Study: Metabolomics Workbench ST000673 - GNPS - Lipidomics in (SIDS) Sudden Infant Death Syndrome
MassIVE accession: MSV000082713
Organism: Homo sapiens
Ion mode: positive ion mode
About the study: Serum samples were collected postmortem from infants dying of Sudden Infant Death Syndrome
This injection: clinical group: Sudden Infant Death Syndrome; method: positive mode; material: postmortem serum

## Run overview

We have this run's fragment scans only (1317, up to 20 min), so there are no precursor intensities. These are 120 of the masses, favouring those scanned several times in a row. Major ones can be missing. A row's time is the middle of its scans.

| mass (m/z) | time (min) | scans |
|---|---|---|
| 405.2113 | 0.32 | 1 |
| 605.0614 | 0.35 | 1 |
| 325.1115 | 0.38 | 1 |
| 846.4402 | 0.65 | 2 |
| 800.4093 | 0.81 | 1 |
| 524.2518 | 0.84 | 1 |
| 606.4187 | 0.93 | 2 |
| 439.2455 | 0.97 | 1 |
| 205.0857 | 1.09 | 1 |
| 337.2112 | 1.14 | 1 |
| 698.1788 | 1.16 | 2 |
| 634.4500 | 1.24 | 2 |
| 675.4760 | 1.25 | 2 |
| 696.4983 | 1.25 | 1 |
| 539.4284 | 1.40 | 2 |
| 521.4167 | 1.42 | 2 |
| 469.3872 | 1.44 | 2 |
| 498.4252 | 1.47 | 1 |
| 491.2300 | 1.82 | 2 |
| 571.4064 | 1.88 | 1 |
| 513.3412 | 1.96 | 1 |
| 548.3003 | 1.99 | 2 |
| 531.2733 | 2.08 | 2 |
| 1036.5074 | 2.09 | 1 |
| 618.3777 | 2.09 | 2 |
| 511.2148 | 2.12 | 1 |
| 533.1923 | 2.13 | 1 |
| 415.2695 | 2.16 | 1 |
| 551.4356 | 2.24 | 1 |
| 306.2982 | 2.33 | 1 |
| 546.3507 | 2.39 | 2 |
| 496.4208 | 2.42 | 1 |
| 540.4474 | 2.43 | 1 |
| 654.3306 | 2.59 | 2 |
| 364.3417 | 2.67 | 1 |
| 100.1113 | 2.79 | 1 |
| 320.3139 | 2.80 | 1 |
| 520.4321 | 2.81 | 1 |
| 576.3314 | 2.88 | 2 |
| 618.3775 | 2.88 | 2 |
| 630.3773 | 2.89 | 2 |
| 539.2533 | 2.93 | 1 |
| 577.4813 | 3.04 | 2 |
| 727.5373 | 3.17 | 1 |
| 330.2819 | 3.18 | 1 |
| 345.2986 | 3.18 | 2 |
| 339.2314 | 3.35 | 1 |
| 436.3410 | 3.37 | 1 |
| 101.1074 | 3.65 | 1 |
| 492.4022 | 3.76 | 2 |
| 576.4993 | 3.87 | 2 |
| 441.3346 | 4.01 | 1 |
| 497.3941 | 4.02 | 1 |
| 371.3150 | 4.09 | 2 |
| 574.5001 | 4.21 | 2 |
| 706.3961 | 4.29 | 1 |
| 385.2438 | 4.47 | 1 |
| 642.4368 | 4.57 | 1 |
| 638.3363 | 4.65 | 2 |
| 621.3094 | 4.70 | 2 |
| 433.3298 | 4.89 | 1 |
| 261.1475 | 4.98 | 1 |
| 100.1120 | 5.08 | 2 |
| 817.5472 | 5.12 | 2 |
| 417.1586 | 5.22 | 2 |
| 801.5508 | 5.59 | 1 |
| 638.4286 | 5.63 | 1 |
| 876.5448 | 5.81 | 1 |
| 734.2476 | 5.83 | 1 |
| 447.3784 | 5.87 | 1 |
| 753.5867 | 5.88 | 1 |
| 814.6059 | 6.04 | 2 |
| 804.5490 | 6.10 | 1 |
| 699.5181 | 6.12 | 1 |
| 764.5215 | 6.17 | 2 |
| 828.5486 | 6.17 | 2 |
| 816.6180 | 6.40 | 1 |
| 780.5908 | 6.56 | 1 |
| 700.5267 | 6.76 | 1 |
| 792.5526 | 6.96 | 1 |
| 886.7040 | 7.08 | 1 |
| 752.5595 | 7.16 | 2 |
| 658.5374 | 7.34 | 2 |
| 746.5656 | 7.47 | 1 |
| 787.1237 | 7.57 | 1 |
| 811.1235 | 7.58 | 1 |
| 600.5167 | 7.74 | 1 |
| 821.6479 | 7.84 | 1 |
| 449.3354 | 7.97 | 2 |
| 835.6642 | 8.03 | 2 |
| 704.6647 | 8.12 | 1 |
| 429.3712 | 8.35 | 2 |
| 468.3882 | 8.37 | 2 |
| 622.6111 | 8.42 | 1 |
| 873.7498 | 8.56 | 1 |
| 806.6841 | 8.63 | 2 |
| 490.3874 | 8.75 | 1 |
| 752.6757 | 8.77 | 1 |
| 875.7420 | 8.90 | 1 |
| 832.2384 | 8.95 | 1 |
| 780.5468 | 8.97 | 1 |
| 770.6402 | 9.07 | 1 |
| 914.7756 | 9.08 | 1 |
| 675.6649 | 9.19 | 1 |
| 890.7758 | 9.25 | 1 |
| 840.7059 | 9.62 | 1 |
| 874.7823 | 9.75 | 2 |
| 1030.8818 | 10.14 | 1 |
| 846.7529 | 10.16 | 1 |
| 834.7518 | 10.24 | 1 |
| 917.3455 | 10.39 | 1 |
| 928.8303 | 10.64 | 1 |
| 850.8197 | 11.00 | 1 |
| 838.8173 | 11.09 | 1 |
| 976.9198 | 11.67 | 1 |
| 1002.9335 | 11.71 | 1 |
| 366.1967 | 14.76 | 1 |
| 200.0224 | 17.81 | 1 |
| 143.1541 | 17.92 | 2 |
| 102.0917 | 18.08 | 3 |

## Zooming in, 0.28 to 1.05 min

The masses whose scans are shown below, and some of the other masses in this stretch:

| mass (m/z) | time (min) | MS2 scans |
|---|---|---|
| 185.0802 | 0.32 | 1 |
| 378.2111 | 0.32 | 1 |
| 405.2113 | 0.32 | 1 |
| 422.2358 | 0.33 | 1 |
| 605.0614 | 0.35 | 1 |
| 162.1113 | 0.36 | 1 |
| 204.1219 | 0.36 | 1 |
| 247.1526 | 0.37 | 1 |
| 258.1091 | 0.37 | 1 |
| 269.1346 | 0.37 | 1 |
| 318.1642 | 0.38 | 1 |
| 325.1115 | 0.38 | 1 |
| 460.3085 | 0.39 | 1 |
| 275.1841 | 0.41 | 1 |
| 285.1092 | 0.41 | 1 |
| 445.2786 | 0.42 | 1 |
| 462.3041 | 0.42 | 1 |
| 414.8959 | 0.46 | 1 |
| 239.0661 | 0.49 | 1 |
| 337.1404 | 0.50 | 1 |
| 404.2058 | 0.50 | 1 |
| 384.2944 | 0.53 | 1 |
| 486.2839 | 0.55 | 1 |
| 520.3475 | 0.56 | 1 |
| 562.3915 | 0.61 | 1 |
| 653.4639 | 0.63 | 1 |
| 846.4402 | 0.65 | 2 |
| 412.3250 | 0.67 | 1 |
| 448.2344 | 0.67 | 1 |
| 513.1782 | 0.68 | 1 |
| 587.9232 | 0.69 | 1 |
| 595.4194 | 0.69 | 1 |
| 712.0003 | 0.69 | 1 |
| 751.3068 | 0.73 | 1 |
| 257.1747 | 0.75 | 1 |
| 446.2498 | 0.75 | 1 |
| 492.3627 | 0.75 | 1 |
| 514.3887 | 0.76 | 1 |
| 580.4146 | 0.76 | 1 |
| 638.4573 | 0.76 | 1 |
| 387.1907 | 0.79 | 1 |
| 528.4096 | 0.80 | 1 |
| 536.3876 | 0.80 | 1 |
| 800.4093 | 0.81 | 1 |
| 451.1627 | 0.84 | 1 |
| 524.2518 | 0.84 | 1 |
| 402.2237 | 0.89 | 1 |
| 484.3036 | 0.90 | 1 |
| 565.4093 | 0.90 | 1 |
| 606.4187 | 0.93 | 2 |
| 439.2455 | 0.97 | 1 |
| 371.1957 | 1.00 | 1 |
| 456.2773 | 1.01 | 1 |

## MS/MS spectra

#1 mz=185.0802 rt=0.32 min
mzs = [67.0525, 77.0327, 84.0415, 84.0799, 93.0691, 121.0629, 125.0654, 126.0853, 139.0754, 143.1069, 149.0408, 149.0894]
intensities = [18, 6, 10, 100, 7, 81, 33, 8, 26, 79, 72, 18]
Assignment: Mass differences fit CH2O2 to 139.0754. Low-mass fragments fit 93.0691 C7H9+. No confident formula. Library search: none.

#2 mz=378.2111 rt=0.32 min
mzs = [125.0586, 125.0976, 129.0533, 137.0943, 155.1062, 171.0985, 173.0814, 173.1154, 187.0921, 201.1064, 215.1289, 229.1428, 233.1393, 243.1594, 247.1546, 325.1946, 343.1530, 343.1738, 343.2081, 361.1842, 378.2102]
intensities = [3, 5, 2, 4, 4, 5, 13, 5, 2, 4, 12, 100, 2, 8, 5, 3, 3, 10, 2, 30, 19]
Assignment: Assigned product ions: 361.1842 C17H29O8+, 229.1428 C12H21O4+, 173.0814 C8H13O4+. Level 4: C17H28O8 | [M+NH4]+.

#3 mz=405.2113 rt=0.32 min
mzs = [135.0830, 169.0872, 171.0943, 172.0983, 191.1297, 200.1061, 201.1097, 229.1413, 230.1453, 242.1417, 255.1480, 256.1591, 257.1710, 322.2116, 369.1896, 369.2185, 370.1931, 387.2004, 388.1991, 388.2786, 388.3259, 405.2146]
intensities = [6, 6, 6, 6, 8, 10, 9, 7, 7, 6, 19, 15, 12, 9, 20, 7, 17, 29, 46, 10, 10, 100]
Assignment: Mass differences fit H2O to 387.2004, 2 H2O to 369.1896. No confident formula. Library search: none.

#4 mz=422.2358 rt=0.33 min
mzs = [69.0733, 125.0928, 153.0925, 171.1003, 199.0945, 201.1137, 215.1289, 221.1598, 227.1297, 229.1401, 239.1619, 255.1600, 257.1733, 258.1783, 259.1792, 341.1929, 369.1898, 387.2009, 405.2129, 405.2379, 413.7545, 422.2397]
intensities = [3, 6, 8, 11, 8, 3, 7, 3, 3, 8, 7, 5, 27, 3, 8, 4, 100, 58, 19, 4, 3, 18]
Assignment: Mass differences fit H2O + NH3 to 387.2009. No confident formula. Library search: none.

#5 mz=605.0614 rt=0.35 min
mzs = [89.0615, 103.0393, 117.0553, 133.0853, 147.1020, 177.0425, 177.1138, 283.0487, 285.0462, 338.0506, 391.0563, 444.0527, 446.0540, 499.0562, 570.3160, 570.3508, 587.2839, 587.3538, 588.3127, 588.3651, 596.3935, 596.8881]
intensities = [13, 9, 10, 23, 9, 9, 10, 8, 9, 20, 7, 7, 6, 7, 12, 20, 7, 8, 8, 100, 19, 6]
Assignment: Low-mass fragments fit 147.1020 C7H15O3+, 117.0553 C5H9O3+, 103.0393 C4H7O3+. No confident formula. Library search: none.

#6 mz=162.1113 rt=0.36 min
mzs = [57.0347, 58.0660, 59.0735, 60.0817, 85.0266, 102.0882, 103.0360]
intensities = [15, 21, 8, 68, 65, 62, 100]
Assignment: Diagnostic: 60.0817 protonated trimethylamine, 58.0660 dimethyliminium. Putatively Carnitine (C7H15NO3, [M+H]+): C[N+](C)(C)CC(O)CC(=O)[O-]

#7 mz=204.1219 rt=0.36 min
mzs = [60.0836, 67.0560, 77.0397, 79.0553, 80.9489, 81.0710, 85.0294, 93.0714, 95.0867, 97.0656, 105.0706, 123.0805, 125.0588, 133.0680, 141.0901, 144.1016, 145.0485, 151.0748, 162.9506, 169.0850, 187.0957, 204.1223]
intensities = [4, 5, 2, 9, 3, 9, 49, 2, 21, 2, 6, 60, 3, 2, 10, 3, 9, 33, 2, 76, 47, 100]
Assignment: Assigned ions: 187.0957 C9H15O4+, 169.0850 C9H13O3+, 151.0748 C9H11O2+, 123.0805 C8H11O+. Composition C9H18NO4+; not identified further. Confidence 1.00.

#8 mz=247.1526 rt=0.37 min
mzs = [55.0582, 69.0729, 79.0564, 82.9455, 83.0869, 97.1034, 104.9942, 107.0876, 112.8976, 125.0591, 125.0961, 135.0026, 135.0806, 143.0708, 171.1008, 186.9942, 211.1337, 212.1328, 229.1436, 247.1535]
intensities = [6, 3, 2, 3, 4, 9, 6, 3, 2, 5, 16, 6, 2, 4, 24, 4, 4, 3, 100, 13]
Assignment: Peaks explained: 229.1436 C12H21O4+, 171.1008 C9H15O3+. Ion C12H23O5+, likely [M+H]+ of C12H22O5; structure open. Confidence 0.98.
Ranked candidates for C12H22O5 [M+H]+: 9-(3-hydroxypropoxy)-9-oxononanoic acid, O=C(O)CCCCCCCC(=O)OCCCO: 0.40; 9-(2-hydroxypropoxy)-9-oxononanoic acid, CC(O)COC(=O)CCCCCCCC(=O)O: 0.10; 9-(2-methoxyethoxy)-9-oxononanoic acid, COCCOC(=O)CCCCCCCC(=O)O: 0.03; none of these: 0.47

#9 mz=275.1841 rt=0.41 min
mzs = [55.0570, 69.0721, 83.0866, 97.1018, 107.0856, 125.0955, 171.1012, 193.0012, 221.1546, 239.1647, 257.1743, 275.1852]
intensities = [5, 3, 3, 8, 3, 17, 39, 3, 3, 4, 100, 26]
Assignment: Assigned product ions: 257.1743 C14H25O4+, 171.1012 C9H15O3+. Ion C14H27O5+, likely [M+H]+ of C14H26O5; structure open. Confidence 0.99. Class: Hydroxy acids and derivatives.
Ranked candidates for C14H26O5 [M+H]+: neopentyl glycol azelate, CC(C)(CO)COC(=O)CCCCCCCC(=O)O: 0.45; 9-(5-hydroxypentoxy)-9-oxononanoic acid, O=C(O)CCCCCCCC(=O)OCCCCCO: 0.12; none of these: 0.43

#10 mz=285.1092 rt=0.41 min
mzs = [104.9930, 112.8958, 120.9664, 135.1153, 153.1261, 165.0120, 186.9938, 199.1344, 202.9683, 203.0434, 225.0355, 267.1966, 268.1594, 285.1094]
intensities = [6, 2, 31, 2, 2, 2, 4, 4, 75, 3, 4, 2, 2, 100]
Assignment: Comes out with scan 8, and together they fit one molecule, C12H22O5, as [M+H]+ there and [M+K]+ here. So this ion is probably C12H22KO5+.

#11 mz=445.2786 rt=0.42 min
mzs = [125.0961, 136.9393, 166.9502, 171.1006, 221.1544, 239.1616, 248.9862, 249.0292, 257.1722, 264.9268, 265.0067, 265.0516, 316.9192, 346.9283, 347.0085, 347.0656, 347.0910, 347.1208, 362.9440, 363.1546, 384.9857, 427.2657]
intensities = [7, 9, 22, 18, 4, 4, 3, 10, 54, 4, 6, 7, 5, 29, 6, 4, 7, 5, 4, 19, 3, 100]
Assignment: Ranked ion formulas (unconfirmed): C22H38N4NaO4+, score 0.58. Top candidate: [M+Na]+ of C22H38N4O4. If C22H38N4NaO4+: assigned product ions: 427.2657 C22H36N4NaO3+, 221.1544 C14H21O2+, 171.1006 C9H15O3+, 125.0961 C8H13O+. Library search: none.

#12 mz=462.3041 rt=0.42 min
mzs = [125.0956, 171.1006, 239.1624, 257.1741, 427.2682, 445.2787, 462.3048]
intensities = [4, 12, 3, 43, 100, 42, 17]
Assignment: Ion C23H44NO8+, likely [M+NH4]+ of C23H40O8; structure open. Confidence 0.99.
Ranked candidates for C23H40O8 [M+NH4]+: CC(C)(COC(=O)CCCCCCCC(=O)O)COC(=O)CCCCCCCC(=O)O (in silico): 0.07; O=C(O)CCCCCCCC(=O)OCCCCCOC(=O)CCCCCCCC(=O)O (in silico): 0.07; none of these: 0.86

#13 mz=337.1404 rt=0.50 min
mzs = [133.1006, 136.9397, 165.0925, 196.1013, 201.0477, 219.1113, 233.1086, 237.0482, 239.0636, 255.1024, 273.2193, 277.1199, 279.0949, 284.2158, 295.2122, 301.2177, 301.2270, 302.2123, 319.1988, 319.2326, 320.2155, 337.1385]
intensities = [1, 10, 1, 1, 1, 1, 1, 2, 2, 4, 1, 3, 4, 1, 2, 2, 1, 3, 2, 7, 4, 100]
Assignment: Mass differences fit C2H4O2 to 277.1199. Low-mass fragments fit 133.1006 C10H13+. No confident formula. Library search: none.

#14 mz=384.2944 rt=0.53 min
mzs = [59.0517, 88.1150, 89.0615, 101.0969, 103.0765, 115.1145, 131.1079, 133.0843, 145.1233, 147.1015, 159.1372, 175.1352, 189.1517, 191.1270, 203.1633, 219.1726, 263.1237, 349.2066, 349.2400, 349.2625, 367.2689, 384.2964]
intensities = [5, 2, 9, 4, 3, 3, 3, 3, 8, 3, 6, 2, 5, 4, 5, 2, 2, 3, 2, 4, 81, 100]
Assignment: Mass differences fit NH3 to 367.2689. Low-mass fragments fit 101.0969 C6H13O+. No confident formula. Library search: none.

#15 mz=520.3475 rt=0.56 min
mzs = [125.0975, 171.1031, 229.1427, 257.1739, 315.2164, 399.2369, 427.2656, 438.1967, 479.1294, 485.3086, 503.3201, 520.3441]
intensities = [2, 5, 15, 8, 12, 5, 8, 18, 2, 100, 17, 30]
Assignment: Assigned product ions: 503.3201 C26H47O9+, 485.3086 C26H45O8+, 315.2164 C17H31O5+, 257.1739 C14H25O4+, 229.1427 C12H21O4+. Ion C26H50NO9+, likely [M+NH4]+ of C26H46O9; structure open. Confidence 0.97.
Ranked candidates for C26H46O9 [M+NH4]+: O=C(O)CCCCCCCC(=O)OCCCCCOC(=O)CCCCCCCC(=O)OCCCO (in silico): 0.15; none of these: 0.85

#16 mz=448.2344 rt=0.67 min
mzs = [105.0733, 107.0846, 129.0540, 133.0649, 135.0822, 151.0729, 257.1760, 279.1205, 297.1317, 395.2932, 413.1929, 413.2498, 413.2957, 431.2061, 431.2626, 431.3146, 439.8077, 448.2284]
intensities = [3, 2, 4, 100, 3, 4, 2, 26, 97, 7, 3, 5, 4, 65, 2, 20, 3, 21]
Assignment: Fragments: 297.1317 C15H21O6+, 133.0649 C9H9O+. Ion C24H34NO7+, likely [M+NH4]+ of C24H30O7; structure open. Confidence 0.96.

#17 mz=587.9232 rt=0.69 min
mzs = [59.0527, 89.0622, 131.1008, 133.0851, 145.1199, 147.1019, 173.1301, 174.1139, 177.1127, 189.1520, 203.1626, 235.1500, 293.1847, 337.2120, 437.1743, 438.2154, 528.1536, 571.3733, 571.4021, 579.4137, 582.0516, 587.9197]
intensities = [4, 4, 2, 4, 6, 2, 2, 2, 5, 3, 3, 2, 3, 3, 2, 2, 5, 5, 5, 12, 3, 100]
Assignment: Low-mass fragments fit 147.1019 C7H15O3+. No confident formula. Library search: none.

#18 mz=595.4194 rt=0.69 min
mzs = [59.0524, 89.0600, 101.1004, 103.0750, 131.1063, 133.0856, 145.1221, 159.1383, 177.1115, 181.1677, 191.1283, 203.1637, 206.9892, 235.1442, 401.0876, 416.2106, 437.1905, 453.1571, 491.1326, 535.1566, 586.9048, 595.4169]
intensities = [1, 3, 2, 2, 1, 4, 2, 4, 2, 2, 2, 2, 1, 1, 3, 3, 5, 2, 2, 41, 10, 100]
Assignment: Low-mass fragments fit 159.1383 C9H19O2+, 89.0600 C4H9O2+. No confident formula. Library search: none.

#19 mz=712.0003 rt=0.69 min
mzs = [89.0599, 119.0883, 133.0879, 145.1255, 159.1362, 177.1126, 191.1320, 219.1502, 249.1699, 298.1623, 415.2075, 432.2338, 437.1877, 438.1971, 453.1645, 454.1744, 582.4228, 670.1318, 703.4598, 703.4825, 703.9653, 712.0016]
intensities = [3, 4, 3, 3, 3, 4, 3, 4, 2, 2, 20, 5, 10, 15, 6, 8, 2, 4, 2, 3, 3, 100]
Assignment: Low-mass fragments fit 89.0599 C4H9O2+. No confident formula. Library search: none.

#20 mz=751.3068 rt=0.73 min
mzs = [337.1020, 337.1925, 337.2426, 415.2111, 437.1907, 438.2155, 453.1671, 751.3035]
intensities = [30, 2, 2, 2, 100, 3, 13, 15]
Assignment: Ranked ion formulas (unconfirmed): C40H51N2O8S2+, score 0.20. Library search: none.

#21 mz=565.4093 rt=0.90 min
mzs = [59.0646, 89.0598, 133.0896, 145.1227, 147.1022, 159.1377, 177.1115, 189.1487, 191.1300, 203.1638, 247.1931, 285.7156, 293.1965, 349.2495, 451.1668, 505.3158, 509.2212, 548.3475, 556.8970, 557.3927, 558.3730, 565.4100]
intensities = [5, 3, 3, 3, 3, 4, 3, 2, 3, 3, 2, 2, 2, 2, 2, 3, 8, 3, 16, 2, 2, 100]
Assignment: Low-mass fragments fit 147.1022 C7H15O3+, 145.1227 C8H17O2+, 89.0598 C4H9O2+. No confident formula. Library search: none.

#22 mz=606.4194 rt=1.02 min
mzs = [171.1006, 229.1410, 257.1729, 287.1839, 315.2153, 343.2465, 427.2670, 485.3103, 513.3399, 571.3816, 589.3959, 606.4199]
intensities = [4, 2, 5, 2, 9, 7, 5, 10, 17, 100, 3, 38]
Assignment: Mass differences fit H2O + NH3 to 571.3816. Peaks explained: 571.3816 C31H55O9+, 513.3399 C28H49O8+, 315.2153 C17H31O5+. Ion C31H60NO10+, likely [M+NH4]+ of C31H56O10; structure open. Confidence 0.74.

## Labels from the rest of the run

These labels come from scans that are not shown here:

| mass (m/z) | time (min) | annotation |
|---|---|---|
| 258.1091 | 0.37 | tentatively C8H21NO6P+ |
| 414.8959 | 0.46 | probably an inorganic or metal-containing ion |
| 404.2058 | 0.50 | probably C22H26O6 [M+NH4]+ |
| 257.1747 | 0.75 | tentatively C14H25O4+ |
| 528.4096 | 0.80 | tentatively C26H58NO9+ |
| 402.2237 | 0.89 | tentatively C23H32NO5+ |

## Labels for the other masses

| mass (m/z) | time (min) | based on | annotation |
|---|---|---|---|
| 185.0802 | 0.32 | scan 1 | no label |
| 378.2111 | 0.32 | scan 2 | probably C17H28O8 [M+NH4]+ |
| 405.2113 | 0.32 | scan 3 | no label |
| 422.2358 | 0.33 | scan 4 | no label |
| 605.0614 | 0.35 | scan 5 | no label |
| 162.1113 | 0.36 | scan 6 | putatively Carnitine, C7H15NO3 [M+H]+ |
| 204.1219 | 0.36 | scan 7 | C9H18NO4+ |
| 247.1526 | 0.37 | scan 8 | probably C12H22O5 [M+H]+ |
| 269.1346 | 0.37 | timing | probably [M+Na]+ of the molecule that gives 247.1526 (C12H22O5) |
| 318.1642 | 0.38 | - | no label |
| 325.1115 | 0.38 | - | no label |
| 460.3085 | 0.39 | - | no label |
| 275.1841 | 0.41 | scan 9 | probably C14H26O5 [M+H]+ |
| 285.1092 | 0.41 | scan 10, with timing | probably [M+K]+ of the molecule that gives 247.1526 (C12H22O5) |
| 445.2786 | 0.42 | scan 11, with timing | probably [M+H]+ of the molecule that gives 462.3041 (C23H40O8) |
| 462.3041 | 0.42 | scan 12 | probably C23H40O8 [M+NH4]+ |
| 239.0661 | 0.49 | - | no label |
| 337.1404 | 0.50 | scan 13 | no label |
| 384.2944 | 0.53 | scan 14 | no label |
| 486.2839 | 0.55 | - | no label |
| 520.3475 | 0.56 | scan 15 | probably C26H46O9 [M+NH4]+ |
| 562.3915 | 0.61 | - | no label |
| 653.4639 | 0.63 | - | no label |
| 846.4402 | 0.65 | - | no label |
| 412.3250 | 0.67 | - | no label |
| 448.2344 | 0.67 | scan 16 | probably C24H30O7 [M+NH4]+ |
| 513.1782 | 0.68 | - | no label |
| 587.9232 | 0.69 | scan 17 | no label |
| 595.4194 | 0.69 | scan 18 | no label |
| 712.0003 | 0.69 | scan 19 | no label |
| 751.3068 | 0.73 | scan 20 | no label |
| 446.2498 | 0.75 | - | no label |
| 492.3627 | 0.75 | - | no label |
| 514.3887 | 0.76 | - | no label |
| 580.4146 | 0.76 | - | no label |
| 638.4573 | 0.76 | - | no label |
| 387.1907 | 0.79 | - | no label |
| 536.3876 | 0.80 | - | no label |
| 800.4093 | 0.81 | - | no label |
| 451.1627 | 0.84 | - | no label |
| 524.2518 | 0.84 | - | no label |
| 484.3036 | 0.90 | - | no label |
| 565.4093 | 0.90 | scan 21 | no label |
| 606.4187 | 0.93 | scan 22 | probably C31H56O10 [M+NH4]+ |
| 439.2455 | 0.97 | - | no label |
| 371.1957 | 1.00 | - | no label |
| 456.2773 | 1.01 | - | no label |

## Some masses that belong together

- At 0.37 min, 3 masses probably come from one molecule, C12H22O5: 247.1526 [M+H]+, 269.1346 [M+Na]+ and 285.1092 [M+K]+.
- At 0.42 min, 2 masses probably come from one molecule, C23H40O8: 462.3041 [M+NH4]+ and 445.2786 [M+H]+.